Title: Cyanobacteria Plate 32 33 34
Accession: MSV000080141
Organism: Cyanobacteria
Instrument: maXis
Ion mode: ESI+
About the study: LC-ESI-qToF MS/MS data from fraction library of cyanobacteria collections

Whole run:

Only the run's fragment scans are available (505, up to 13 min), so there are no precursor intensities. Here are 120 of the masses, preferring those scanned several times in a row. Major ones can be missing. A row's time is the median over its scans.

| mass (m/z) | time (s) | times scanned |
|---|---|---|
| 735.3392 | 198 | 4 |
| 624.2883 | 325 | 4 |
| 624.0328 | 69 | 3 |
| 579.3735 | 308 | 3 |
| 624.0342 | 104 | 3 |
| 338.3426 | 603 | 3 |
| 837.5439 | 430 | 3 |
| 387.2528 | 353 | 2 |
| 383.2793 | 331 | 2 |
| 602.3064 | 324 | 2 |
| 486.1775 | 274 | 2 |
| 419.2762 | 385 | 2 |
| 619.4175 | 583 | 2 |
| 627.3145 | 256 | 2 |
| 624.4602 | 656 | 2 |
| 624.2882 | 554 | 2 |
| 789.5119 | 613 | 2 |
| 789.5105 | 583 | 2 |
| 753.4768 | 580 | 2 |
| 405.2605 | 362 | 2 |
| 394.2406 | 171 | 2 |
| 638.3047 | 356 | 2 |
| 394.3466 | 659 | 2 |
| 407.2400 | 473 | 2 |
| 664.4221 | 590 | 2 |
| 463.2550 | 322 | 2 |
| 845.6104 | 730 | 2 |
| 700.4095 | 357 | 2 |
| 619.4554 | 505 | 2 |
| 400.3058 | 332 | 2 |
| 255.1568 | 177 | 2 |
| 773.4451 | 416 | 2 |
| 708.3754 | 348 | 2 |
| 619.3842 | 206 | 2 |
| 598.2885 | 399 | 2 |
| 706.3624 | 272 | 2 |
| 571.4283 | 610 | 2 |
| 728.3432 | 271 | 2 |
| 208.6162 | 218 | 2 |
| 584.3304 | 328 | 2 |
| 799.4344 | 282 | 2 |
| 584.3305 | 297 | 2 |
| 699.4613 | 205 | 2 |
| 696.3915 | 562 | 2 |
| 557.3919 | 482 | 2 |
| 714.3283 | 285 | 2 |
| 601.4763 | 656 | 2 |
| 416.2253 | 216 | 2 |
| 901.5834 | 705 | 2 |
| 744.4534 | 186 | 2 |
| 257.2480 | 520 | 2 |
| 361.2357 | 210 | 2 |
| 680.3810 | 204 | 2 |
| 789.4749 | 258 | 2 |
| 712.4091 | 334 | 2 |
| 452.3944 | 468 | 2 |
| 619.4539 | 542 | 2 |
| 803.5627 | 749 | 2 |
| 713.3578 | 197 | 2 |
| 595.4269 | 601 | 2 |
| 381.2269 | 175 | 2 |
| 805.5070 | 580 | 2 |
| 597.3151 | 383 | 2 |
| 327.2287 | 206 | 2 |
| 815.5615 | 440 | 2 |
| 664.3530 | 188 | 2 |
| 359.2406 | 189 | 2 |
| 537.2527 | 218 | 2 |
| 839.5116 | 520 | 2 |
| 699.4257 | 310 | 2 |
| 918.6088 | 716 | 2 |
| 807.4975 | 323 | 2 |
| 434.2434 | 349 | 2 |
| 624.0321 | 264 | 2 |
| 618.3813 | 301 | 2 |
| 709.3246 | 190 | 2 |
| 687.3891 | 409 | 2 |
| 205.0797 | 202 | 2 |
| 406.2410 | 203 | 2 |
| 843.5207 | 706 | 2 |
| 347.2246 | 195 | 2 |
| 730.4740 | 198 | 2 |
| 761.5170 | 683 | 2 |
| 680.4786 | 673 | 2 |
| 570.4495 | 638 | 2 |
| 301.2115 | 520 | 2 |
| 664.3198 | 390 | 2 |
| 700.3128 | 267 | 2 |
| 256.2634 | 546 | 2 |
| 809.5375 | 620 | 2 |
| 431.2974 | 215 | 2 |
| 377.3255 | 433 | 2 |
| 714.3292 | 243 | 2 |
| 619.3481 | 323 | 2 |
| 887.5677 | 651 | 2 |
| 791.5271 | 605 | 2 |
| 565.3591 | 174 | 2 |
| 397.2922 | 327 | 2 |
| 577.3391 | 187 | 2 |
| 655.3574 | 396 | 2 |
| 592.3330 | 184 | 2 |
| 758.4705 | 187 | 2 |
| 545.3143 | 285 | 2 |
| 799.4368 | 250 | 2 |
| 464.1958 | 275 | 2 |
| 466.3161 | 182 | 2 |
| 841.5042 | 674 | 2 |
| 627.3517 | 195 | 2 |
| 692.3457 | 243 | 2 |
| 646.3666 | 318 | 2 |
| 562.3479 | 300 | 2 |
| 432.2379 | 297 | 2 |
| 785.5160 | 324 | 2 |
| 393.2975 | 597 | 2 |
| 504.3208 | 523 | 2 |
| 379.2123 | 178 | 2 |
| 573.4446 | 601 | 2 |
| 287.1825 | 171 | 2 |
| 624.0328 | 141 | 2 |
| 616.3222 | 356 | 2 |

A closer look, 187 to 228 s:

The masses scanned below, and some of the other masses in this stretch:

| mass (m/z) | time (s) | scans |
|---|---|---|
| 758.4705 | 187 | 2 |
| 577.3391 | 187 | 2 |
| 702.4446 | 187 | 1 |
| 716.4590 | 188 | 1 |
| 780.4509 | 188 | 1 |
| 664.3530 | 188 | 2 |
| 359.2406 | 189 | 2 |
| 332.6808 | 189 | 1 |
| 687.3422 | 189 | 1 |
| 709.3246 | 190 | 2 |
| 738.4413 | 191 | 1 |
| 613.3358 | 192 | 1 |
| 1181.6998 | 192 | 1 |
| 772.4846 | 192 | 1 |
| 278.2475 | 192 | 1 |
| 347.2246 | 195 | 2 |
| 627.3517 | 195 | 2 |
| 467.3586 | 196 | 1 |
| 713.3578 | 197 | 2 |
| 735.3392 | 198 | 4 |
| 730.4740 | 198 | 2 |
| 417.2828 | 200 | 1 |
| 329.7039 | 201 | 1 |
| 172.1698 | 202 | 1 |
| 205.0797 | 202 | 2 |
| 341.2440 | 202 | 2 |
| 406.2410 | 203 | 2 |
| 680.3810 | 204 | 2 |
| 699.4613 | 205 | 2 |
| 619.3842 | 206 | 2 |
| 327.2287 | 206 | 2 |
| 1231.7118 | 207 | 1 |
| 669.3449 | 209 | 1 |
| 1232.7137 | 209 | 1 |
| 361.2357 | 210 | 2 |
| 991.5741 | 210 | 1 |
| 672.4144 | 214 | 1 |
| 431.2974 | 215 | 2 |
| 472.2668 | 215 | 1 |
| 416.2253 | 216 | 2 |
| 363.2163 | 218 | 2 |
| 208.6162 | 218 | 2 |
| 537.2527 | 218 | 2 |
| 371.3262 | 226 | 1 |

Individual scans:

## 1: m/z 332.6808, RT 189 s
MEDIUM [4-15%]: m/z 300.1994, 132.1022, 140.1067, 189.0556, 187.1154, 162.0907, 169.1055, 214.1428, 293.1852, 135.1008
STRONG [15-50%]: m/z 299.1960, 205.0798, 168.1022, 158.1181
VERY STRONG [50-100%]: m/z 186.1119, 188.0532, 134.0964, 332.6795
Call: Fragments with one fitting formula: 132.1022 C6H14NO2+. No formula scored well. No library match.

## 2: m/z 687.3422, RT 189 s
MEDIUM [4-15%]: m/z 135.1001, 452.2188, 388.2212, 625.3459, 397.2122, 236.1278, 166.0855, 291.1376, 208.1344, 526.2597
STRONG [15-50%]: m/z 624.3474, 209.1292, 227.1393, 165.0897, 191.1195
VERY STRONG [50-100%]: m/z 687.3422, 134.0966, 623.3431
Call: Tentative composition C35H51N4O8S+. Estimated probability 0.79.
Peak formulas, by exact mass:
  134.0966 C9H12N+
  165.0897 C8H11N3O+•
  166.0855 C9H12NO2+
  208.1344 C12H18NO2+
  209.1292 C11H17N2O2+
  227.1393 C11H19N2O3+
  236.1278 C13H18NO3+
  388.2212 C21H30N3O4+
  687.3422 C35H51N4O8S+ precursor

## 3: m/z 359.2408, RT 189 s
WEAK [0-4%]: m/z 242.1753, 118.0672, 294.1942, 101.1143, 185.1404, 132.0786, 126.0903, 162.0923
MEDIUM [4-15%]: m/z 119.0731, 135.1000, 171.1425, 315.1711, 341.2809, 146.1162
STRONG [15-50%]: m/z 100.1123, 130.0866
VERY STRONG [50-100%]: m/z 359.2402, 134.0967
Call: Fragments with one fitting formula: 134.0967 C9H12N+, 130.0866 C6H12NO2+, 100.1123 C6H14N+. No formula scored well. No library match.

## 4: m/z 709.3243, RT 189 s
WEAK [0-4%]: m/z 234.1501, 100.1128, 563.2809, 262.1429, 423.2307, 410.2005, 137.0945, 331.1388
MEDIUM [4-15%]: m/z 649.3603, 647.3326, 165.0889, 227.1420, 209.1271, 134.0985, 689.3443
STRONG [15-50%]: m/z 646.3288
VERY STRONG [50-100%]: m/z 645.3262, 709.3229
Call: Tentative composition C35H50N4NaO8S+. This ion alone may not settle the call. Estimated probability 0.77.
Peak formulas, by exact mass:
  165.0889 C8H14NaO2+
  649.3603 C34H50N4NaO7+ (loss of COS)
  709.3229 C35H50N4NaO8S+ precursor

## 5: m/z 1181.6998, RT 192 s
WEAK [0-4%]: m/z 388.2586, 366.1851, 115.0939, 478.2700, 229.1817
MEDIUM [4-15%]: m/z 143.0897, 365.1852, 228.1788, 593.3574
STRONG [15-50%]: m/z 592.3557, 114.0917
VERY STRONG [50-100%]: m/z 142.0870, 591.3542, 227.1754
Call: Possibly a dimer of the ion at 591.3542. Fragments with one fitting formula: 142.0870 C7H12NO2+, 114.0917 C6H12NO+. No formula scored well. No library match.

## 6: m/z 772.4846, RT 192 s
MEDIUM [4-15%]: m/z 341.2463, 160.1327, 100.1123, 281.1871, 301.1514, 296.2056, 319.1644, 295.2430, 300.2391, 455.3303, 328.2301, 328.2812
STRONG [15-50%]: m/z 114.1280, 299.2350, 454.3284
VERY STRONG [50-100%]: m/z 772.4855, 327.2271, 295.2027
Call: Fragments with one fitting formula: 114.1280 C7H16N+, 100.1123 C6H14N+. No formula scored well. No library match.

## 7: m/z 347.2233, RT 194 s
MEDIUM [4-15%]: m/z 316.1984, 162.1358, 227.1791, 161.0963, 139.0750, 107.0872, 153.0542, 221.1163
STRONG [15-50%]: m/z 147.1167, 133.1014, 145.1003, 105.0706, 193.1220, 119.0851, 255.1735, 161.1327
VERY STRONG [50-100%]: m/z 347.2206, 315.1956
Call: Tentative composition C21H31O4+. Estimated probability 0.79.
Peak formulas, by exact mass:
  105.0706 C8H9+
  119.0851 C9H11+
  133.1014 C10H13+
  139.0750 C8H11O2+
  145.1003 C11H13+
  147.1167 C11H15+
  153.0542 C8H9O3+
  161.0963 C11H13O+
  161.1327 C12H17+
  193.1220 C12H17O2+
  221.1163 C13H17O3+
  227.1791 C17H23+
  255.1735 C18H23O+ (loss of C3H8O3)
  315.1956 C20H27O3+ (loss of CH4O)
  347.2206 C21H31O4+ precursor

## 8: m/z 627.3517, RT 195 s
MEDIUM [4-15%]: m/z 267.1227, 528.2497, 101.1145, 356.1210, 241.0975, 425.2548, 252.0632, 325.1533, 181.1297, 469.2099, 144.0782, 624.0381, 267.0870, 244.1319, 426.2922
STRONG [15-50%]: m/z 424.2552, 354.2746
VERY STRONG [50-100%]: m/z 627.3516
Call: Tentatively Belamide A, COC1=CC(=O)N(C(=O)C(Cc2ccccc2)N(C)C(=O)C(C(C)C)N(C)C(=O)C(C(C)C)N(C)C)C1Cc1ccccc1 or a related isomer (C35H48N4O5, [M+Na]+). This ion alone may not settle the call. Estimated probability 0.60.
Peak formulas, by exact mass:
  144.0782 C8H11NNa+
  181.1297 C5H17N4O3+
  252.0632 C13H11NNaO3+
  267.0870 C14H11N4O2+
  356.1210 C16H19N3NaO5+
  424.2552 C23H35N3NaO3+
  469.2099 C27H30N2NaO4+
  627.3516 C35H48N4NaO5+ precursor

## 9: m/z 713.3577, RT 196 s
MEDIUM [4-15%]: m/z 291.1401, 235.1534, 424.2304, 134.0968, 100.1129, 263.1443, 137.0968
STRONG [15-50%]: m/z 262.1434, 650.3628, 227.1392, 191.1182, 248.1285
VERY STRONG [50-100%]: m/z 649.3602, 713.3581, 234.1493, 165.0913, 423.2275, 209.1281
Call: Tentative composition C37H53N4O8S+. Estimated probability 0.59.
Peak formulas, by exact mass:
  100.1129 C6H14N+
  134.0968 C9H12N+
  137.0968 C9H13O+
  165.0913 C10H13O2+
  191.1182 C11H15N2O+
  209.1281 C11H17N2O2+
  227.1392 C11H19N2O3+
  234.1493 C14H20NO2+
  248.1285 C14H18NO3+
  262.1434 C15H20NO3+
  291.1401 C17H23O2S+
  713.3581 C37H53N4O8S+ precursor

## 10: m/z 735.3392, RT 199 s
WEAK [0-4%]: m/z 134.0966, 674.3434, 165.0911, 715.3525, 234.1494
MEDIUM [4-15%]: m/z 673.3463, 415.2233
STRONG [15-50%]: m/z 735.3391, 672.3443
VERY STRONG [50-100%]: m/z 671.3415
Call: Ion C37H52N4NaO8S+, likely [M+Na]+ of C37H52N4O8S; structure open. This ion alone may not settle the call. Estimated probability 0.74.

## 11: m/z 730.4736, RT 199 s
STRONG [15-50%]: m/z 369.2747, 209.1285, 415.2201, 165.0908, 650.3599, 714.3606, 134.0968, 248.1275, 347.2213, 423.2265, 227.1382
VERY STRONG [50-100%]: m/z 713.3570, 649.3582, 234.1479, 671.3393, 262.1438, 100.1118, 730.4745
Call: Fragments with one fitting formula: 134.0968 C9H12N+, 100.1118 C6H14N+. No formula scored well. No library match.

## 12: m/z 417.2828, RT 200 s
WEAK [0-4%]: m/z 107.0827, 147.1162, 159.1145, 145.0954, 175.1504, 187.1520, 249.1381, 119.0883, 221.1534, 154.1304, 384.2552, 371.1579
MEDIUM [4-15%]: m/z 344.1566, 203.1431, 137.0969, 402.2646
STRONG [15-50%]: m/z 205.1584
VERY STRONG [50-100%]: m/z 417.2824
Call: Fragments with one fitting formula: 147.1162 C11H15+, 137.0969 C9H13O+. No formula scored well. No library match.

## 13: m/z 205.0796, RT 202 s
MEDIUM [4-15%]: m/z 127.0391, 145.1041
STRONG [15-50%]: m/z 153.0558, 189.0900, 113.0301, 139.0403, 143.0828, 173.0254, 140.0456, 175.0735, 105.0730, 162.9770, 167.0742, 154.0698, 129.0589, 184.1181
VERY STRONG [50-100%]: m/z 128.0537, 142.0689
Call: Ion C11H13N2S+, likely [M+H]+ of C11H12N2S; structure open.

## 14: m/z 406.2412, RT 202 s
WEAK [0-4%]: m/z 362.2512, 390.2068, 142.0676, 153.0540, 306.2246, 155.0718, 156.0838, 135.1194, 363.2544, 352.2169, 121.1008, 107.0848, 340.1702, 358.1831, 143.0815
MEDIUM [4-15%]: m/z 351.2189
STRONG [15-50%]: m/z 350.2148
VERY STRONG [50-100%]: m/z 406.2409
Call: Losses from the precursor: CO2 to 362.2512. Fragments with one fitting formula: 121.1008 C9H13+, 107.0848 C8H11+. No formula scored well. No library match.

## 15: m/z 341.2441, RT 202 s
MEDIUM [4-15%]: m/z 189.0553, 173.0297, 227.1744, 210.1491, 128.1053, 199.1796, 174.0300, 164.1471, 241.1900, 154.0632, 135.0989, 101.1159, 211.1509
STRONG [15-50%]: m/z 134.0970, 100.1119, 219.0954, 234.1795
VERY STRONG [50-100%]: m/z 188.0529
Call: Fragments with one fitting formula: 134.0970 C9H12N+, 100.1119 C6H14N+. No formula scored well. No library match.

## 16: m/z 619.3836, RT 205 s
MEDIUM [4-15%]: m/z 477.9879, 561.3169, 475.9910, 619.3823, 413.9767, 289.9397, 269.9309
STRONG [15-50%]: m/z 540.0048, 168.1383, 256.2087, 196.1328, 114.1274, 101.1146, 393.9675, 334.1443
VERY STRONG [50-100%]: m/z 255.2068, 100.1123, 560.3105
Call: Losses from the precursor: C3H9N to 560.3105. Fragments with one fitting formula: 114.1274 C7H16N+, 100.1123 C6H14N+. No formula scored well. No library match.

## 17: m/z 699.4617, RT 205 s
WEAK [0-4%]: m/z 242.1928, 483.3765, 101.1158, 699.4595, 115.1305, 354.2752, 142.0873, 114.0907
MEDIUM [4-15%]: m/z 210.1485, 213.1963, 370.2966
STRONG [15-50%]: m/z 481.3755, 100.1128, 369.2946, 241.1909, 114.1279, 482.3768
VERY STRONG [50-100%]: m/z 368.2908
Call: Fragments with one fitting formula: 114.1279 C7H16N+, 100.1128 C6H14N+. No formula scored well. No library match.

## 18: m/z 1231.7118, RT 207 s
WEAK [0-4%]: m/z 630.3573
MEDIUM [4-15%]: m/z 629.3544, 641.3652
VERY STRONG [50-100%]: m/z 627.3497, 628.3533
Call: Tentative composition C70H96N8NaO10+. This ion alone may not settle the call. Some main peaks are unassigned, so the spectrum may be mixed.

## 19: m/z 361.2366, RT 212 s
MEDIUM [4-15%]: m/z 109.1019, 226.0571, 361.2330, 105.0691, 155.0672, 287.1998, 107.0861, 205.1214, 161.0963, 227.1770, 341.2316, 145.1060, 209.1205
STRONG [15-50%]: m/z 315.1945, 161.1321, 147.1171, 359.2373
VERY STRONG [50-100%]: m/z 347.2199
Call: The ion is C22H33O4+. Estimated probability 0.94.
Peak formulas, by exact mass:
  105.0691 C8H9+
  107.0861 C8H11+
  109.1019 C8H13+
  147.1171 C11H15+
  161.0963 C11H13O+
  161.1321 C12H17+
  205.1214 C13H17O2+
  287.1998 C19H27O2+ (loss of C3H6O2)
  315.1945 C20H27O3+ (loss of C2H6O)
  347.2199 C21H31O4+ (loss of CH2)
  361.2330 C22H33O4+ precursor

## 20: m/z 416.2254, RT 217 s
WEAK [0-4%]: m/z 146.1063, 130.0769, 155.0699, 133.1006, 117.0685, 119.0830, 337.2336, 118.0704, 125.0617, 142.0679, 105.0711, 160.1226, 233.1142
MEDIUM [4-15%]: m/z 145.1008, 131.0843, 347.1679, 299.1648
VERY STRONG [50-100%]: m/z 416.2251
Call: Fragments with one fitting formula: 145.1008 C11H13+, 133.1006 C10H13+. No formula scored well. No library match.

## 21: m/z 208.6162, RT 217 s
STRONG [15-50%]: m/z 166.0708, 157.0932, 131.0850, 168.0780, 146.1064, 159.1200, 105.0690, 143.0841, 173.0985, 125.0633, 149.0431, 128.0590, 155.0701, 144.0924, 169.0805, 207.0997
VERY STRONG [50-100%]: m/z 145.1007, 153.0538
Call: No formula scored well. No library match.

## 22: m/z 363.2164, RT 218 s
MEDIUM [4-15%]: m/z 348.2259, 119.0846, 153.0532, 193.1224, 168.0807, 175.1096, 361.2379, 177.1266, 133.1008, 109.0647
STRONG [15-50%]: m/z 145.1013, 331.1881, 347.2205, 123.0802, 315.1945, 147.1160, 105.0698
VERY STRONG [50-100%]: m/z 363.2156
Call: The ion is C21H31O5+. Estimated probability 1.00.
Peak formulas, by exact mass:
  105.0698 C8H9+
  109.0647 C7H9O+
  119.0846 C9H11+
  123.0802 C8H11O+
  133.1008 C10H13+
  145.1013 C11H13+
  147.1160 C11H15+
  177.1266 C12H17O+
  193.1224 C12H17O2+
  315.1945 C20H27O3+ (loss of CH4O2)
  331.1881 C20H27O4+ (loss of CH4O)
  363.2156 C21H31O5+ precursor

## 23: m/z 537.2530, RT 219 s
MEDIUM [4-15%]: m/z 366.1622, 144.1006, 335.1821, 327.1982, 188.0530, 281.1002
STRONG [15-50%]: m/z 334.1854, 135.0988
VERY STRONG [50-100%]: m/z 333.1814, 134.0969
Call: Ion C29H37N4O4S+, likely [M+H]+ of C29H36N4O4S; structure open. Estimated probability 0.90.
Ranked candidates for C29H36N4O4S [M+H]+:
  0.08 CC(O)C(=O)NC(C(=O)N(C)C(Cc1ccccc1)C(=O)NC(Cc1ccccc1)c1nccs1)C(C)C (in silico)
  0.04 COCC(=O)NC(C(=O)N(C)C(Cc1ccccc1)C(=O)NC(Cc1ccccc1)c1nccs1)C(C)C (in silico)
  0.88 other
Peak formulas, by exact mass:
  134.0969 C9H12N+
  188.0530 C11H10NS+
  281.1002 C18H17OS+
  327.1982 C18H31O3S+
  333.1814 C18H25N2O4+
  335.1821 C23H27S+
  366.1622 C21H24N3OS+

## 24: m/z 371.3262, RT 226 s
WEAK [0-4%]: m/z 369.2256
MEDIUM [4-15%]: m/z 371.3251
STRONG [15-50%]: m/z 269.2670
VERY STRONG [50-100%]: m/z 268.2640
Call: Tentative composition C21H43N2O3+. Estimated probability 0.77.
Peak formulas, by exact mass:
  268.2640 C17H34NO+
  371.3251 C21H43N2O3+ precursor

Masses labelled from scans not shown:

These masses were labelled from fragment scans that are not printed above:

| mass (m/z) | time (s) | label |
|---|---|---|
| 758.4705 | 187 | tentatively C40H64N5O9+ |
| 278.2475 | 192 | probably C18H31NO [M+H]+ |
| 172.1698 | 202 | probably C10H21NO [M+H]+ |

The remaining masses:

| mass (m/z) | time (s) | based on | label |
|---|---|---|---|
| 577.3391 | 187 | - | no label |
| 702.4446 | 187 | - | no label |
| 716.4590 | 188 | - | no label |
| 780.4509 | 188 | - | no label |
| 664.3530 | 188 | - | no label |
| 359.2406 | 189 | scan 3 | no label |
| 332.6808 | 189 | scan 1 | no label |
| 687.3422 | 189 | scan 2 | tentatively C35H51N4O8S+ |
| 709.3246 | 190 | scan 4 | tentatively C35H50N4NaO8S+ |
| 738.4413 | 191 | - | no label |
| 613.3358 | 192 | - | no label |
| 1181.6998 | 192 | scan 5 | no label |
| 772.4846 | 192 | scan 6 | no label |
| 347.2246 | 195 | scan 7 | tentatively C21H31O4+ |
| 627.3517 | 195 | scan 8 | tentatively Belamide A or an isomer, C35H48N4O5 [M+Na]+ |
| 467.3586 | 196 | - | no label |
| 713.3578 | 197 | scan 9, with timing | probably [M+H]+ of the molecule that gives 735.3392 (C37H52N4O8S) |
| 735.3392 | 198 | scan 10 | probably C37H52N4O8S [M+Na]+ |
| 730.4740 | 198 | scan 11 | no label |
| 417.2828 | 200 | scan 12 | no label |
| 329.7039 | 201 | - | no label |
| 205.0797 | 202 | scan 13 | probably C11H12N2S [M+H]+ |
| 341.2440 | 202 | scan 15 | no label |
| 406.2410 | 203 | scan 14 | no label |
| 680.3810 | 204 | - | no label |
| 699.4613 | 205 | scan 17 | no label |
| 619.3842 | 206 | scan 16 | no label |
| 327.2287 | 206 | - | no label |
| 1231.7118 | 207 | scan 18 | tentatively C70H96N8NaO10+ (the spectrum may be mixed) |
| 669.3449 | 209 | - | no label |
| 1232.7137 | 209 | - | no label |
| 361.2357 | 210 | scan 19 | C22H33O4+ |
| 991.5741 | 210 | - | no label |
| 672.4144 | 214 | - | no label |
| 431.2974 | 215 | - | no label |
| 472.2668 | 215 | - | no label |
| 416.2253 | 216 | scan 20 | no label |
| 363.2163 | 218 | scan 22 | C21H31O5+ |
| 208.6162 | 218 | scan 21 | no label |
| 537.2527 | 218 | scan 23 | probably C29H36N4O4S [M+H]+ |
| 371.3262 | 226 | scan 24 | tentatively C21H43N2O3+ |

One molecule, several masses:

- At 198 s, 2 masses probably come from one molecule, C37H52N4O8S: 735.3392 [M+Na]+ and 713.3578 [M+H]+.